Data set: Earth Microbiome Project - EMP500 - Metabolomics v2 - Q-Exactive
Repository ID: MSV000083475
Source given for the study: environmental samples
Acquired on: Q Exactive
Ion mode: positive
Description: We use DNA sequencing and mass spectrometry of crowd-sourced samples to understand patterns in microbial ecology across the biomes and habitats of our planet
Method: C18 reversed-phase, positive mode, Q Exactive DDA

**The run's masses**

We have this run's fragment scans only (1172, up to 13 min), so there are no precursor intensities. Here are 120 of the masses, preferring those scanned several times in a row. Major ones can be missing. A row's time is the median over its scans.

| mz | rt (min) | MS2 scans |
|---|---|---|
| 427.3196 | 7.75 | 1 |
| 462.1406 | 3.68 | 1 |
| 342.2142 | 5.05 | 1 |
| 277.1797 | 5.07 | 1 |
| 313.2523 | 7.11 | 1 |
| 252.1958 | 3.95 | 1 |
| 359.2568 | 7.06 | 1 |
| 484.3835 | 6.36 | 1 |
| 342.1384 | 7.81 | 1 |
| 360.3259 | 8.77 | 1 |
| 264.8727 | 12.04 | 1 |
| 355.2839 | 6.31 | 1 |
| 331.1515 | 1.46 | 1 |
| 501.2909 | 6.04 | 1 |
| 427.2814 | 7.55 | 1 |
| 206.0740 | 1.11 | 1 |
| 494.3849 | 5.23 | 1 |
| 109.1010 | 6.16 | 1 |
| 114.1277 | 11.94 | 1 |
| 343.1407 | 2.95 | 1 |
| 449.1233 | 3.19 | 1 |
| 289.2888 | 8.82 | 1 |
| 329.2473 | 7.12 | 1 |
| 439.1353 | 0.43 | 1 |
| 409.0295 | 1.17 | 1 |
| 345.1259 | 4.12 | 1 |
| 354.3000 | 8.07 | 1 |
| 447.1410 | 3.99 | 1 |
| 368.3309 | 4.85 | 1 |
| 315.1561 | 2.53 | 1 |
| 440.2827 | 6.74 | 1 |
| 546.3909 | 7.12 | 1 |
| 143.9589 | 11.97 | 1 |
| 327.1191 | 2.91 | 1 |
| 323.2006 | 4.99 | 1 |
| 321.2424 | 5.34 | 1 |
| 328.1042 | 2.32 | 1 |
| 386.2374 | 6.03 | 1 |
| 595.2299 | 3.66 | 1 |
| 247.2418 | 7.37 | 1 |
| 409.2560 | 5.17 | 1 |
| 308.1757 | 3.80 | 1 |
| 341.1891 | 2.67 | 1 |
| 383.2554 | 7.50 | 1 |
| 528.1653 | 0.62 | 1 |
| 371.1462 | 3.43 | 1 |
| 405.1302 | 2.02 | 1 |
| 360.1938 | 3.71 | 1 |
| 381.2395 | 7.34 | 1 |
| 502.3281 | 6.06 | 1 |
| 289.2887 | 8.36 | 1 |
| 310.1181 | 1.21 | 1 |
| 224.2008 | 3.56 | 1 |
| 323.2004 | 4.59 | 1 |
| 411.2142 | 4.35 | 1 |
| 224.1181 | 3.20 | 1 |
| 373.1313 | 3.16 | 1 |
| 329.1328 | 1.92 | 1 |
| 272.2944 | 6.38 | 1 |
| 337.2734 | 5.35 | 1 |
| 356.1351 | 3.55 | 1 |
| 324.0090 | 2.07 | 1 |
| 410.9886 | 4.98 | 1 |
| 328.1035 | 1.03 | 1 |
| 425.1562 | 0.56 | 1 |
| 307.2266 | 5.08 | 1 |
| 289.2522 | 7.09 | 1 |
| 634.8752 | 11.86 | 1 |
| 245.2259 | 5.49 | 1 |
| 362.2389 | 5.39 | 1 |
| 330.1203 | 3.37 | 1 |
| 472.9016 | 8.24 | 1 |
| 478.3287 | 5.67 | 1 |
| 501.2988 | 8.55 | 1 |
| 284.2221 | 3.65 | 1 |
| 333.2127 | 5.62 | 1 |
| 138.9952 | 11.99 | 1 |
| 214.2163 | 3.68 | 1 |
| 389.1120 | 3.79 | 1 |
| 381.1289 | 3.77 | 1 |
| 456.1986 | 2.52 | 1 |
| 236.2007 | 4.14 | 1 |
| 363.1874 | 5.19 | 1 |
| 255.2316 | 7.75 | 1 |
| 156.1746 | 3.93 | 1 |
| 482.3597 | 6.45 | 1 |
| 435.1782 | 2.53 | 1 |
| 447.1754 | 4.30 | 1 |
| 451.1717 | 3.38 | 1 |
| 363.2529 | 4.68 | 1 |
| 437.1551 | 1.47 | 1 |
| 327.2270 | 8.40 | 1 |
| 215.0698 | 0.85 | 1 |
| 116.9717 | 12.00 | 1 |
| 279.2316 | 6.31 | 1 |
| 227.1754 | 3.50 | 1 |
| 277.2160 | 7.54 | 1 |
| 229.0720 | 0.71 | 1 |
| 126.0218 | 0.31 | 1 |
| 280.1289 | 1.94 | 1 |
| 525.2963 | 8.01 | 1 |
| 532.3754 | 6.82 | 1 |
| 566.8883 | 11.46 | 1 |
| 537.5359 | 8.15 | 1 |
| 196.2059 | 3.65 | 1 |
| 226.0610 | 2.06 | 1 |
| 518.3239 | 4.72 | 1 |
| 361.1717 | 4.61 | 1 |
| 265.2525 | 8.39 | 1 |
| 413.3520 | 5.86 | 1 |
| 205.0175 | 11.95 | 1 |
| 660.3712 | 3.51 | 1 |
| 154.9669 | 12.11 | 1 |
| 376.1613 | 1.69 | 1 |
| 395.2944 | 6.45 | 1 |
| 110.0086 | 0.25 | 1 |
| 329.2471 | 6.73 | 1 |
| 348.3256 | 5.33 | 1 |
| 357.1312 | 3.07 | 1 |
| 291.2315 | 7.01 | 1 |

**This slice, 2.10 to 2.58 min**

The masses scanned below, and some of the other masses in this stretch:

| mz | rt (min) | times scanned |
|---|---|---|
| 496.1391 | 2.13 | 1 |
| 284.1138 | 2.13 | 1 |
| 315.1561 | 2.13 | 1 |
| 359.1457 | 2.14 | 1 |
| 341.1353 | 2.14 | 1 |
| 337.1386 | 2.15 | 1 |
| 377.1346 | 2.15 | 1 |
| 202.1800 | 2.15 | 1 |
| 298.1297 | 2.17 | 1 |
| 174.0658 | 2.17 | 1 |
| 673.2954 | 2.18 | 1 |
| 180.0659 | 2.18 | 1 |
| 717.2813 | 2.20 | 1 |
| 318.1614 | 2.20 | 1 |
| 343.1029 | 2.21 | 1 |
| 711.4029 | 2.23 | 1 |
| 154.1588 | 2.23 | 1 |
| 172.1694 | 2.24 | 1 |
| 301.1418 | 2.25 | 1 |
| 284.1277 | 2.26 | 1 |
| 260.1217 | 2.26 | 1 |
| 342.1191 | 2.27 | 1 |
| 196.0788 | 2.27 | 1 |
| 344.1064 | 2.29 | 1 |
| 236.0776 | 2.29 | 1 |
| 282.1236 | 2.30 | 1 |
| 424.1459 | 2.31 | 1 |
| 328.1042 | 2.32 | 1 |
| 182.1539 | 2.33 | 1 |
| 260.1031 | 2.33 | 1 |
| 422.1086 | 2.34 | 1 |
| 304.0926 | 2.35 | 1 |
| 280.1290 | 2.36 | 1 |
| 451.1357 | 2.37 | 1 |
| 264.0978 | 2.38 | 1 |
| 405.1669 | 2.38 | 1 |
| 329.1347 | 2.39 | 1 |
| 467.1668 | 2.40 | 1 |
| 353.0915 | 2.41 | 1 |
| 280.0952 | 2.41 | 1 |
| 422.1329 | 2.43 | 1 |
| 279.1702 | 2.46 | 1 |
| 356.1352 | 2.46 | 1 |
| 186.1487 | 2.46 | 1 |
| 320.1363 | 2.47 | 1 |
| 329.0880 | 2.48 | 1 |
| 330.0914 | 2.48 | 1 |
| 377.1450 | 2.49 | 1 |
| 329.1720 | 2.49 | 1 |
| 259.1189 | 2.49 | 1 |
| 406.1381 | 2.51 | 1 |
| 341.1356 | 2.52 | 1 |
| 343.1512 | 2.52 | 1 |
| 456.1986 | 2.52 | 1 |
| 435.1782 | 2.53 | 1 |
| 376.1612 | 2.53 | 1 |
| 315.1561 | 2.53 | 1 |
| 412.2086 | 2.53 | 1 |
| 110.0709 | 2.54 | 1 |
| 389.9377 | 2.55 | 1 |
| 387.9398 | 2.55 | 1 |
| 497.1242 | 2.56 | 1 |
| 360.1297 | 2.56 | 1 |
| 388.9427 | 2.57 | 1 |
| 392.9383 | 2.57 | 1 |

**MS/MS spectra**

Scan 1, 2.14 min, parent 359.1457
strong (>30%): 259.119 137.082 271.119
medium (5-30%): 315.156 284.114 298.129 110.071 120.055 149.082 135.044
Composition C16H19N6O4+; not identified further. This ion alone may not settle the call.
Peak formulas, by exact mass: 110.071 C5H8N3+; 120.055 C6H6N3+; 135.044 C8H7O2+; 137.082 C6H9N4+; 149.082 C7H9N4+; 259.119 C13H15N4O2+; 271.119 C14H15N4O2+ loss of C2H4N2O2; 284.114 C14H14N5O2+ loss of C2H5NO2; 298.129 C15H16N5O2+ loss of CH3NO2; 315.156 C15H19N6O2+ loss of CO2

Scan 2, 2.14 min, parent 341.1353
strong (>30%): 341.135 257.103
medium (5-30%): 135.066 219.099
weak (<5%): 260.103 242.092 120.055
C16H17N6O3+; most likely C16H16N6O3 as [M+H]+. No structure assigned.
Possible structures for C16H16N6O3 [M+H]+ (probability): clathridimine, CN1C(=N)NC(=Nc2nc(Cc3ccc4c(c3)OCO4)cn2C)C1=O (0.45); none of these (0.55)
Peak formulas, by exact mass: 120.055 C6H6N3+; 135.066 C6H7N4+; 219.099 C9H11N6O+; 242.092 C13H12N3O2+ loss of C3H5N3O; 257.103 C13H13N4O2+ loss of C3H4N2O; 260.103 C13H14N3O3+ loss of C3H3N3; 341.135 C16H17N6O3+ precursor

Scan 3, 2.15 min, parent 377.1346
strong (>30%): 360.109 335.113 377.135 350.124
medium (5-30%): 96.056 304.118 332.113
Losses from the precursor: NH3 to 360.109, HCN to 350.124. By mass alone: 96.056 C4H6N3+.

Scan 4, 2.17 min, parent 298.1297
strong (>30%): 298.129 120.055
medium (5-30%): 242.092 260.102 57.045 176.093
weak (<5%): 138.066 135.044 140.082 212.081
Best ion formula, uncertain: C14H21N2O3S+. What was isolated is the M+1 isotope of that ion.

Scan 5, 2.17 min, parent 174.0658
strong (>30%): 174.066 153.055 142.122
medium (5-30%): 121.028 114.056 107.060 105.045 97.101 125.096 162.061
By mass alone: 125.096 C8H13O+, 107.060 C6H7N2+, 105.045 C6H5N2+.

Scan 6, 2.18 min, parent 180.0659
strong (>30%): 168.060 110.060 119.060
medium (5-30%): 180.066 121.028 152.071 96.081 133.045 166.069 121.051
Losses from the precursor: CO to 152.071. By mass alone: 119.060 C7H7N2+, 110.060 C6H8NO+.

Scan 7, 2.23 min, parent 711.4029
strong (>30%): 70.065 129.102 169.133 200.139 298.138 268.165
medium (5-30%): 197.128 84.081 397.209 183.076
By mass alone: 169.133 C9H17N2O+, 129.102 C6H13N2O+, 84.081 C5H10N+, 70.065 C4H8N+. Possible markers: 84.081 (lysine or pipecolate immonium), 70.065 (proline immonium).

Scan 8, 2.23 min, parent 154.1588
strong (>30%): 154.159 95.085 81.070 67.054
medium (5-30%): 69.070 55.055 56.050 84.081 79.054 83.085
Composition C10H20N+; not identified further.
Peak formulas, by exact mass: 55.055 C4H7+ loss of C6H13N; 56.050 C3H6N+ loss of C7H14; 67.054 C5H7+ loss of C5H13N; 69.070 C5H9+ loss of C5H11N; 79.054 C6H7+; 81.070 C6H9+ loss of C4H11N; 83.085 C6H11+ loss of C4H9N; 84.081 C5H10N+ loss of C5H10; 95.085 C7H11+ loss of C3H9N; 154.159 C10H20N+ precursor

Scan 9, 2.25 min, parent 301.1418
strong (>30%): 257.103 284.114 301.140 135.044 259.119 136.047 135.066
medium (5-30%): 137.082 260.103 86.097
Best ion formula, uncertain: C14H17N6O2+.
Peak formulas, by exact mass: 86.097 C5H12N+; 135.044 C8H7O2+; 135.066 C6H7N4+; 137.082 C6H9N4+; 257.103 C13H13N4O2+ loss of CH4N2; 259.119 C13H15N4O2+ loss of CH2N2; 284.114 C14H14N5O2+ loss of NH3; 301.140 C14H17N6O2+ precursor

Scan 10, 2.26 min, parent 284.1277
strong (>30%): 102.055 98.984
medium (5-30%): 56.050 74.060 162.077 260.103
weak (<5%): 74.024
By mass alone: 162.077 C7H8N5+, 102.055 C4H8NO2+, 74.060 C3H8NO+.

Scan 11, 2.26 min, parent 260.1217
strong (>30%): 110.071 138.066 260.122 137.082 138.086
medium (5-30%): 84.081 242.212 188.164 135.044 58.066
By mass alone: 137.082 C6H9N4+, 110.071 C5H8N3+. Possible markers: 110.071 (histidine immonium).

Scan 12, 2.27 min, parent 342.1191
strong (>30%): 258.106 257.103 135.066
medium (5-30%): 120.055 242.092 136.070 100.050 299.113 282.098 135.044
C16H16N5O4+; most likely C16H15N5O4 as [M+H]+. No structure assigned.
Peak formulas, by exact mass: 100.050 C3H6N3O+; 120.055 C6H6N3+; 135.044 C8H7O2+; 135.066 C6H7N4+; 242.092 C13H12N3O2+; 257.103 C13H13N4O2+ loss of C3H3NO2; 282.098 C14H12N5O2+ loss of C2H4O2; 299.113 C15H15N4O3+ loss of HNCO

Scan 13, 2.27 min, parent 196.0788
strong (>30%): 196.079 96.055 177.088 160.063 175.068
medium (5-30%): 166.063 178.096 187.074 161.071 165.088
By mass alone: 96.055 C4H6N3+.

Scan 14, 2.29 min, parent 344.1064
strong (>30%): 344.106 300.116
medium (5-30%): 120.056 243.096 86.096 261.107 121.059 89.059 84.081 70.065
Losses from the precursor: CO2 to 300.116. By mass alone: 120.056 C6H6N3+, 89.059 C4H9O2+, 86.096 C5H12N+, 84.081 C5H10N+, 70.065 C4H8N+. Possible markers: 89.059 (polyethylene glycol unit), 86.096 (leucine or isoleucine immonium), 84.081 (lysine or pipecolate immonium).

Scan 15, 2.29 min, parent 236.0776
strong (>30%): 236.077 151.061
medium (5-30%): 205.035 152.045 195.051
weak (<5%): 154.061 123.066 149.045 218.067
C9H10N5O3+; most likely C9H9N5O3 as [M+H]+. No structure assigned.
Peak formulas, by exact mass: 123.066 C5H7N4+; 149.045 C6H5N4O+ loss of C3H5NO2; 151.061 C6H7N4O+ loss of C3H3NO2; 152.045 C6H6N3O2+ loss of C3H4N2O; 154.061 C6H8N3O2+ loss of C3H2N2O; 195.051 C7H7N4O3+ loss of C2H3N; 205.035 C8H5N4O3+ loss of CH5N; 218.067 C9H8N5O2+ loss of H2O; 236.077 C9H10N5O3+ precursor

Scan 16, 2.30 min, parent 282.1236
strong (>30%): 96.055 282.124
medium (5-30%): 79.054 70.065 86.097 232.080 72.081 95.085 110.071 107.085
Best ion formula, uncertain: C16H16N3O2+. This ion alone may not settle the call.
Peak formulas, by exact mass: 70.065 C4H8N+; 72.081 C4H10N+; 79.054 C6H7+; 95.085 C7H11+; 96.055 C4H6N3+; 107.085 C8H11+; 110.071 C5H8N3+; 282.124 C16H16N3O2+ precursor

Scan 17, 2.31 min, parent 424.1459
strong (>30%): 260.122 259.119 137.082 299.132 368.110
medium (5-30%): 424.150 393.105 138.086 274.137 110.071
Losses from the precursor: CH5N to 393.105. By mass alone: 137.082 C6H9N4+, 110.071 C5H8N3+.

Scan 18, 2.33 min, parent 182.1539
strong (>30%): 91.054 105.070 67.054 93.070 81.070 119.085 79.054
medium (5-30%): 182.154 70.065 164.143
Composition C11H20NO+; not identified further.
Peak formulas, by exact mass: 67.054 C5H7+; 70.065 C4H8N+; 79.054 C6H7+; 81.070 C6H9+; 91.054 C7H7+; 93.070 C7H9+ loss of C4H11NO; 105.070 C8H9+; 119.085 C9H11+; 164.143 C11H18N+ loss of H2O; 182.154 C11H20NO+ precursor

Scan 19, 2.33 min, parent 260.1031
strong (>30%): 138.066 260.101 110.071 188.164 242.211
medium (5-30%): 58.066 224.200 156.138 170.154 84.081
By mass alone: 156.138 C9H18NO+, 138.066 C6H8N3O+, 110.071 C5H8N3+, 84.081 C5H10N+, 58.066 C3H8N+. Possible markers: 110.071 (histidine immonium).

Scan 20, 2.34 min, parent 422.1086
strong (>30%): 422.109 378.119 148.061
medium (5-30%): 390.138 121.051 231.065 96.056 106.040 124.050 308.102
Losses from the precursor: CO2 to 378.119. By mass alone: 148.061 C6H6N5+, 124.050 C5H6N3O+, 121.051 C5H5N4+, 106.040 C5H4N3+, 96.056 C4H6N3+.

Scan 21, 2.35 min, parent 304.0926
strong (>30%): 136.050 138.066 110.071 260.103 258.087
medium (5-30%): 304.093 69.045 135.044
C14H14N3O5+; most likely C14H13N3O5 as [M+H]+. No structure assigned. Class: Carboxylic acids and derivatives.
Peak formulas, by exact mass: 69.045 C3H5N2+; 110.071 C5H8N3+; 135.044 C8H7O2+; 136.050 C6H6N3O+; 138.066 C6H8N3O+; 258.087 C13H12N3O3+ loss of CH2O2; 260.103 C13H14N3O3+ loss of CO2; 304.093 C14H14N3O5+ precursor

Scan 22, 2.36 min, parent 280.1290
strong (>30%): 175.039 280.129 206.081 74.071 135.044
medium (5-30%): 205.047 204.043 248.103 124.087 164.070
C13H18N3O4+; most likely C13H17N3O4 as [M+H]+. No structure assigned.
Peak formulas, by exact mass: 124.087 C6H10N3+; 135.044 C8H7O2+; 164.070 C9H10NO2+; 175.039 C10H7O3+; 206.081 C11H12NO3+ loss of C2H6N2O; 248.103 C12H14N3O3+ loss of CH4O; 280.129 C13H18N3O4+ precursor

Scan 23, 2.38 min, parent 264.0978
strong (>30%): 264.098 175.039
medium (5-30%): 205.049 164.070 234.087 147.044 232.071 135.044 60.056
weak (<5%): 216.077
C12H14N3O4+; most likely C12H13N3O4 as [M+H]+. No structure assigned.
Peak formulas, by exact mass: 135.044 C8H7O2+; 147.044 C9H7O2+; 164.070 C9H10NO2+; 175.039 C10H7O3+ loss of C2H7N3O; 205.049 C11H9O4+ loss of CH5N3; 216.077 C11H10N3O2+ loss of CH4O2; 232.071 C11H10N3O3+ loss of CH4O; 234.087 C11H12N3O3+ loss of CH2O; 264.098 C12H14N3O4+ precursor

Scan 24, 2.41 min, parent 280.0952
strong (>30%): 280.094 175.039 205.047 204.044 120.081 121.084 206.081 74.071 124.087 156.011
By mass alone: 124.087 C6H10N3+, 120.081 C8H10N+, 74.071 C2H8N3+. Possible markers: 120.081 (phenylalanine immonium).

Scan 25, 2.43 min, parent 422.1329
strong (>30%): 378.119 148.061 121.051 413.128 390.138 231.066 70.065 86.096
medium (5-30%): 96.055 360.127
By mass alone: 148.061 C6H6N5+, 121.051 C5H5N4+, 96.055 C4H6N3+, 86.096 C5H12N+, 70.065 C4H8N+. Possible markers: 86.096 (leucine or isoleucine immonium), 70.065 (proline immonium).

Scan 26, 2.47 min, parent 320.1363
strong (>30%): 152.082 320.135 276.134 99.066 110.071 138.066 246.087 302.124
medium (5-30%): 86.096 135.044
By mass alone: 152.082 C7H10N3O+, 138.066 C6H8N3O+, 110.071 C5H8N3+, 99.066 C3H7N4+, 86.096 C5H12N+. Possible markers: 110.071 (histidine immonium), 86.096 (leucine or isoleucine immonium).

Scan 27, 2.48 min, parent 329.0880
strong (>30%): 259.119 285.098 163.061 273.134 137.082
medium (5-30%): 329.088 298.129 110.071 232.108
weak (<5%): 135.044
Losses from the precursor: CO2 to 285.098. By mass alone: 110.071 C5H8N3+.

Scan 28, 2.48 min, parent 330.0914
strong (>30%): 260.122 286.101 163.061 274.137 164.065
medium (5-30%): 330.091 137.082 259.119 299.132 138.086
Losses from the precursor: CO2 to 286.101. By mass alone: 137.082 C6H9N4+.

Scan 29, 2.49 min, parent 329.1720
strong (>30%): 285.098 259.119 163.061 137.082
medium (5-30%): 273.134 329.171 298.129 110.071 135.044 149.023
Losses from the precursor: CH5N to 298.129. By mass alone: 137.082 C6H9N4+, 110.071 C5H8N3+.

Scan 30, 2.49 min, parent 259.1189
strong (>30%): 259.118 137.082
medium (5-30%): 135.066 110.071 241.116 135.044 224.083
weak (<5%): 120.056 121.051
Tentative formulas, best first: C13H15N4O2+, score 0.57. The first would be C13H14N4O2 as [M+H]+. If C13H15N4O2+: fragment formulas: 137.082 C6H9N4+, 135.066 C6H7N4+, 135.044 C8H7O2+, 121.051 C5H5N4+, 120.056 C6H6N3+, 110.071 C5H8N3+.

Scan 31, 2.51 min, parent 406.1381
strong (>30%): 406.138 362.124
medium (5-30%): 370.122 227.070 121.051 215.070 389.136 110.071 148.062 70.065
By mass alone: 148.062 C6H6N5+, 121.051 C5H5N4+, 110.071 C5H8N3+, 70.065 C4H8N+. Possible markers: 110.071 (histidine immonium), 70.065 (proline immonium).

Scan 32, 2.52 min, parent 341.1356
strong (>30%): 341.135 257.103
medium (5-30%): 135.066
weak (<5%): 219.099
C16H17N6O3+; most likely C16H16N6O3 as [M+H]+. No structure assigned.
Possible structures for C16H16N6O3 [M+H]+ (probability): clathridimine, CN1C(=N)NC(=Nc2nc(Cc3ccc4c(c3)OCO4)cn2C)C1=O (0.25); Cc1noc(CNc2ncc(Cc3ccc4c(c3)OCO4)c(N)n2)n1 (in silico) (0.05); none of these (0.70)
Peak formulas, by exact mass: 135.066 C6H7N4+; 219.099 C9H11N6O+; 257.103 C13H13N4O2+ loss of C3H4N2O; 341.135 C16H17N6O3+ precursor

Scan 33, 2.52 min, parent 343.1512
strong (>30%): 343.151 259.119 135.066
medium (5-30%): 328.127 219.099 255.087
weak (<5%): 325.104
Best ion formula, uncertain: C18H24NaO5+. This ion alone may not settle the call.

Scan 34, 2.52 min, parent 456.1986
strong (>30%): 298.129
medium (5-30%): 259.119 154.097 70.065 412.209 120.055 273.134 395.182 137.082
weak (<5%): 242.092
Losses from the precursor: CO2 to 412.209. By mass alone: 154.097 C7H12N3O+, 137.082 C6H9N4+, 120.055 C6H6N3+, 70.065 C4H8N+. Possible markers: 70.065 (proline immonium). Tentative formulas, best first: C21H26N7O5+, score 0.38.

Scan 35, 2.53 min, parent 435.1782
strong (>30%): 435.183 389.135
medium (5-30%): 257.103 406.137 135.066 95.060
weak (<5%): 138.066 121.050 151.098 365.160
By mass alone: 151.098 C7H11N4+, 138.066 C6H8N3O+, 135.066 C6H7N4+, 121.050 C5H5N4+, 95.060 C5H7N2+.

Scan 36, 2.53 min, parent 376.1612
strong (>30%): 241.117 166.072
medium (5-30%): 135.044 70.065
Tentative formulas, best first: C17H22N5O5+, score 0.77. The first would be C17H21N5O5 as [M+H]+. If C17H22N5O5+: assigned ions: 166.072 C6H8N5O+, 135.044 C8H7O2+, 70.065 C4H8N+.

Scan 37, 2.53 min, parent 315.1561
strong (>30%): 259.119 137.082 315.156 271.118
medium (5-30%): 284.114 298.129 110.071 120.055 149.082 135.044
C15H19N6O2+; most likely C15H18N6O2 as [M+H]+. No structure assigned.
Peak formulas, by exact mass: 110.071 C5H8N3+; 120.055 C6H6N3+; 135.044 C8H7O2+; 137.082 C6H9N4+; 149.082 C7H9N4+; 259.119 C13H15N4O2+ loss of C2H4N2; 271.118 C14H15N4O2+ loss of CH4N2; 284.114 C14H14N5O2+ loss of CH5N; 298.129 C15H16N5O2+ loss of NH3; 315.156 C15H19N6O2+ precursor

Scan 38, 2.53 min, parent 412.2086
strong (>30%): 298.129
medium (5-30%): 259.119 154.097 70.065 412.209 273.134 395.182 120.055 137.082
Best ion formula, uncertain: C20H26N7O3+.
Peak formulas, by exact mass: 70.065 C4H8N+; 120.055 C6H6N3+; 137.082 C6H9N4+; 154.097 C7H12N3O+; 259.119 C13H15N4O2+; 273.134 C14H17N4O2+; 298.129 C15H16N5O2+; 395.182 C20H23N6O3+ loss of NH3; 412.209 C20H26N7O3+ precursor

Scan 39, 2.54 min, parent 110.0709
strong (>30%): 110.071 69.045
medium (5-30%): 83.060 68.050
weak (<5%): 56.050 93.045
Composition C5H8N3+; not identified further.
Peak formulas, by exact mass: 56.050 C3H6N+ loss of C2H2N2; 68.050 C4H6N+ loss of CH2N2; 69.045 C3H5N2+ loss of C2H3N; 83.060 C4H7N2+ loss of HCN; 93.045 C5H5N2+ loss of NH3; 110.071 C5H8N3+ precursor

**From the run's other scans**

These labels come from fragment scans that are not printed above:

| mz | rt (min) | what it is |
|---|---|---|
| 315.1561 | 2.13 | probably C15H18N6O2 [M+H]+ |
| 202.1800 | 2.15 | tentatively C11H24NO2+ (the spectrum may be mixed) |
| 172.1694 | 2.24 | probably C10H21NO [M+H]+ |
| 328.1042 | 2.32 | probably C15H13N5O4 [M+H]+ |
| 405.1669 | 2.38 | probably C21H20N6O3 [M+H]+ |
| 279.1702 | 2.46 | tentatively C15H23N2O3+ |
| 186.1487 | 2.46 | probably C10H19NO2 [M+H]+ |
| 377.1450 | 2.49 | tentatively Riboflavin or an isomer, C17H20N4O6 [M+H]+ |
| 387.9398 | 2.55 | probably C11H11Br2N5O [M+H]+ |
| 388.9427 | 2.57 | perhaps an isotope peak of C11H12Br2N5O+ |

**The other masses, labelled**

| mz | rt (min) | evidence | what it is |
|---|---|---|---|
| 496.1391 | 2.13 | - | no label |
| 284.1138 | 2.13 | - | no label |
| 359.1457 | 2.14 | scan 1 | probably C16H19N6O4+ |
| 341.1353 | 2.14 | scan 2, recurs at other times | probably C16H16N6O3 [M+H]+ (perhaps background, or a peak's tail) |
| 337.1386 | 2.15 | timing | probably [M+Na]+ of the molecule that gives 315.1561 (C15H18N6O2) |
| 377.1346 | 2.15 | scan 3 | no label |
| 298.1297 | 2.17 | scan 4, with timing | probably [M+H-NH3]+ of the molecule that gives 315.1561 (C15H18N6O2) |
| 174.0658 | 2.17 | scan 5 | no label |
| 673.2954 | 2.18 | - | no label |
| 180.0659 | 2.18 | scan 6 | no label |
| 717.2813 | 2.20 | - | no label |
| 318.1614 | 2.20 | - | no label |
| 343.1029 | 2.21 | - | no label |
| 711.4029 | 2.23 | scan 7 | no label |
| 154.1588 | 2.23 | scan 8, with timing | probably [M+H-H2O]+ of the molecule that gives 172.1694 (C10H21NO) |
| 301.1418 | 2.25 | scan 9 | tentatively C14H17N6O2+ |
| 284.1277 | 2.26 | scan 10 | no label |
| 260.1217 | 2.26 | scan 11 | no label |
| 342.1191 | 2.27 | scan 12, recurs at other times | probably C16H15N5O4 [M+H]+ (perhaps background, or a peak's tail) |
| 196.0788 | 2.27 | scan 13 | no label |
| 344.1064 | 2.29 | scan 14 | no label |
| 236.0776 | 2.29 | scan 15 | probably C9H9N5O3 [M+H]+ |
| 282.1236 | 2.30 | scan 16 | tentatively C16H16N3O2+ |
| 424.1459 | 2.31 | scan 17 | no label |
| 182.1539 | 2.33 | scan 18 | C11H20NO+ |
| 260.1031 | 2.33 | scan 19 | no label |
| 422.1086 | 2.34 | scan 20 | no label |
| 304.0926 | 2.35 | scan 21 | probably C14H13N3O5 [M+H]+ |
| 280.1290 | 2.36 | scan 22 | probably C13H17N3O4 [M+H]+ |
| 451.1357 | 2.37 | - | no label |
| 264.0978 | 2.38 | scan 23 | probably C12H13N3O4 [M+H]+ |
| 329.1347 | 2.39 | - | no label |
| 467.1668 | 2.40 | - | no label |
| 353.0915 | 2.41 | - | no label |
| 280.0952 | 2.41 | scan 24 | no label |
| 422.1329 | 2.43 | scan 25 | no label |
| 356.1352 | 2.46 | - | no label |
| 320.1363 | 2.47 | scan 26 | no label |
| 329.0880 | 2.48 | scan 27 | no label |
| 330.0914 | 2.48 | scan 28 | no label |
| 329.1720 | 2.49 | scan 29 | no label |
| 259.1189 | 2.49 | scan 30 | no label |
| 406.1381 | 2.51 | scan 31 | no label |
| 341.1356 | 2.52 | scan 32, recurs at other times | probably C16H16N6O3 [M+H]+ (perhaps background, or a peak's tail) |
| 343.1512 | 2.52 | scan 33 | tentatively C18H24NaO5+ |
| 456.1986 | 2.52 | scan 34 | no label |
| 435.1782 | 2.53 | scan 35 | no label |
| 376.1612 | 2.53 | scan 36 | no label |
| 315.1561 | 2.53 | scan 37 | probably C15H18N6O2 [M+H]+ |
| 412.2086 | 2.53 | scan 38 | tentatively C20H26N7O3+ |
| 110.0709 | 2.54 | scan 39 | C5H8N3+ |
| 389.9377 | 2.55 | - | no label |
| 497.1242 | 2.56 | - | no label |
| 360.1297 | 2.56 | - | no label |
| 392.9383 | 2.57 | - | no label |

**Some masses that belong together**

- At 2.13 min, 3 masses probably come from one molecule, C15H18N6O2: 315.1561 [M+H]+, 337.1386 [M+Na]+ and 298.1297 [M+H-NH3]+.
- At 2.24 min, 2 masses probably come from one molecule, C10H21NO: 172.1694 [M+H]+ and 154.1588 [M+H-H2O]+.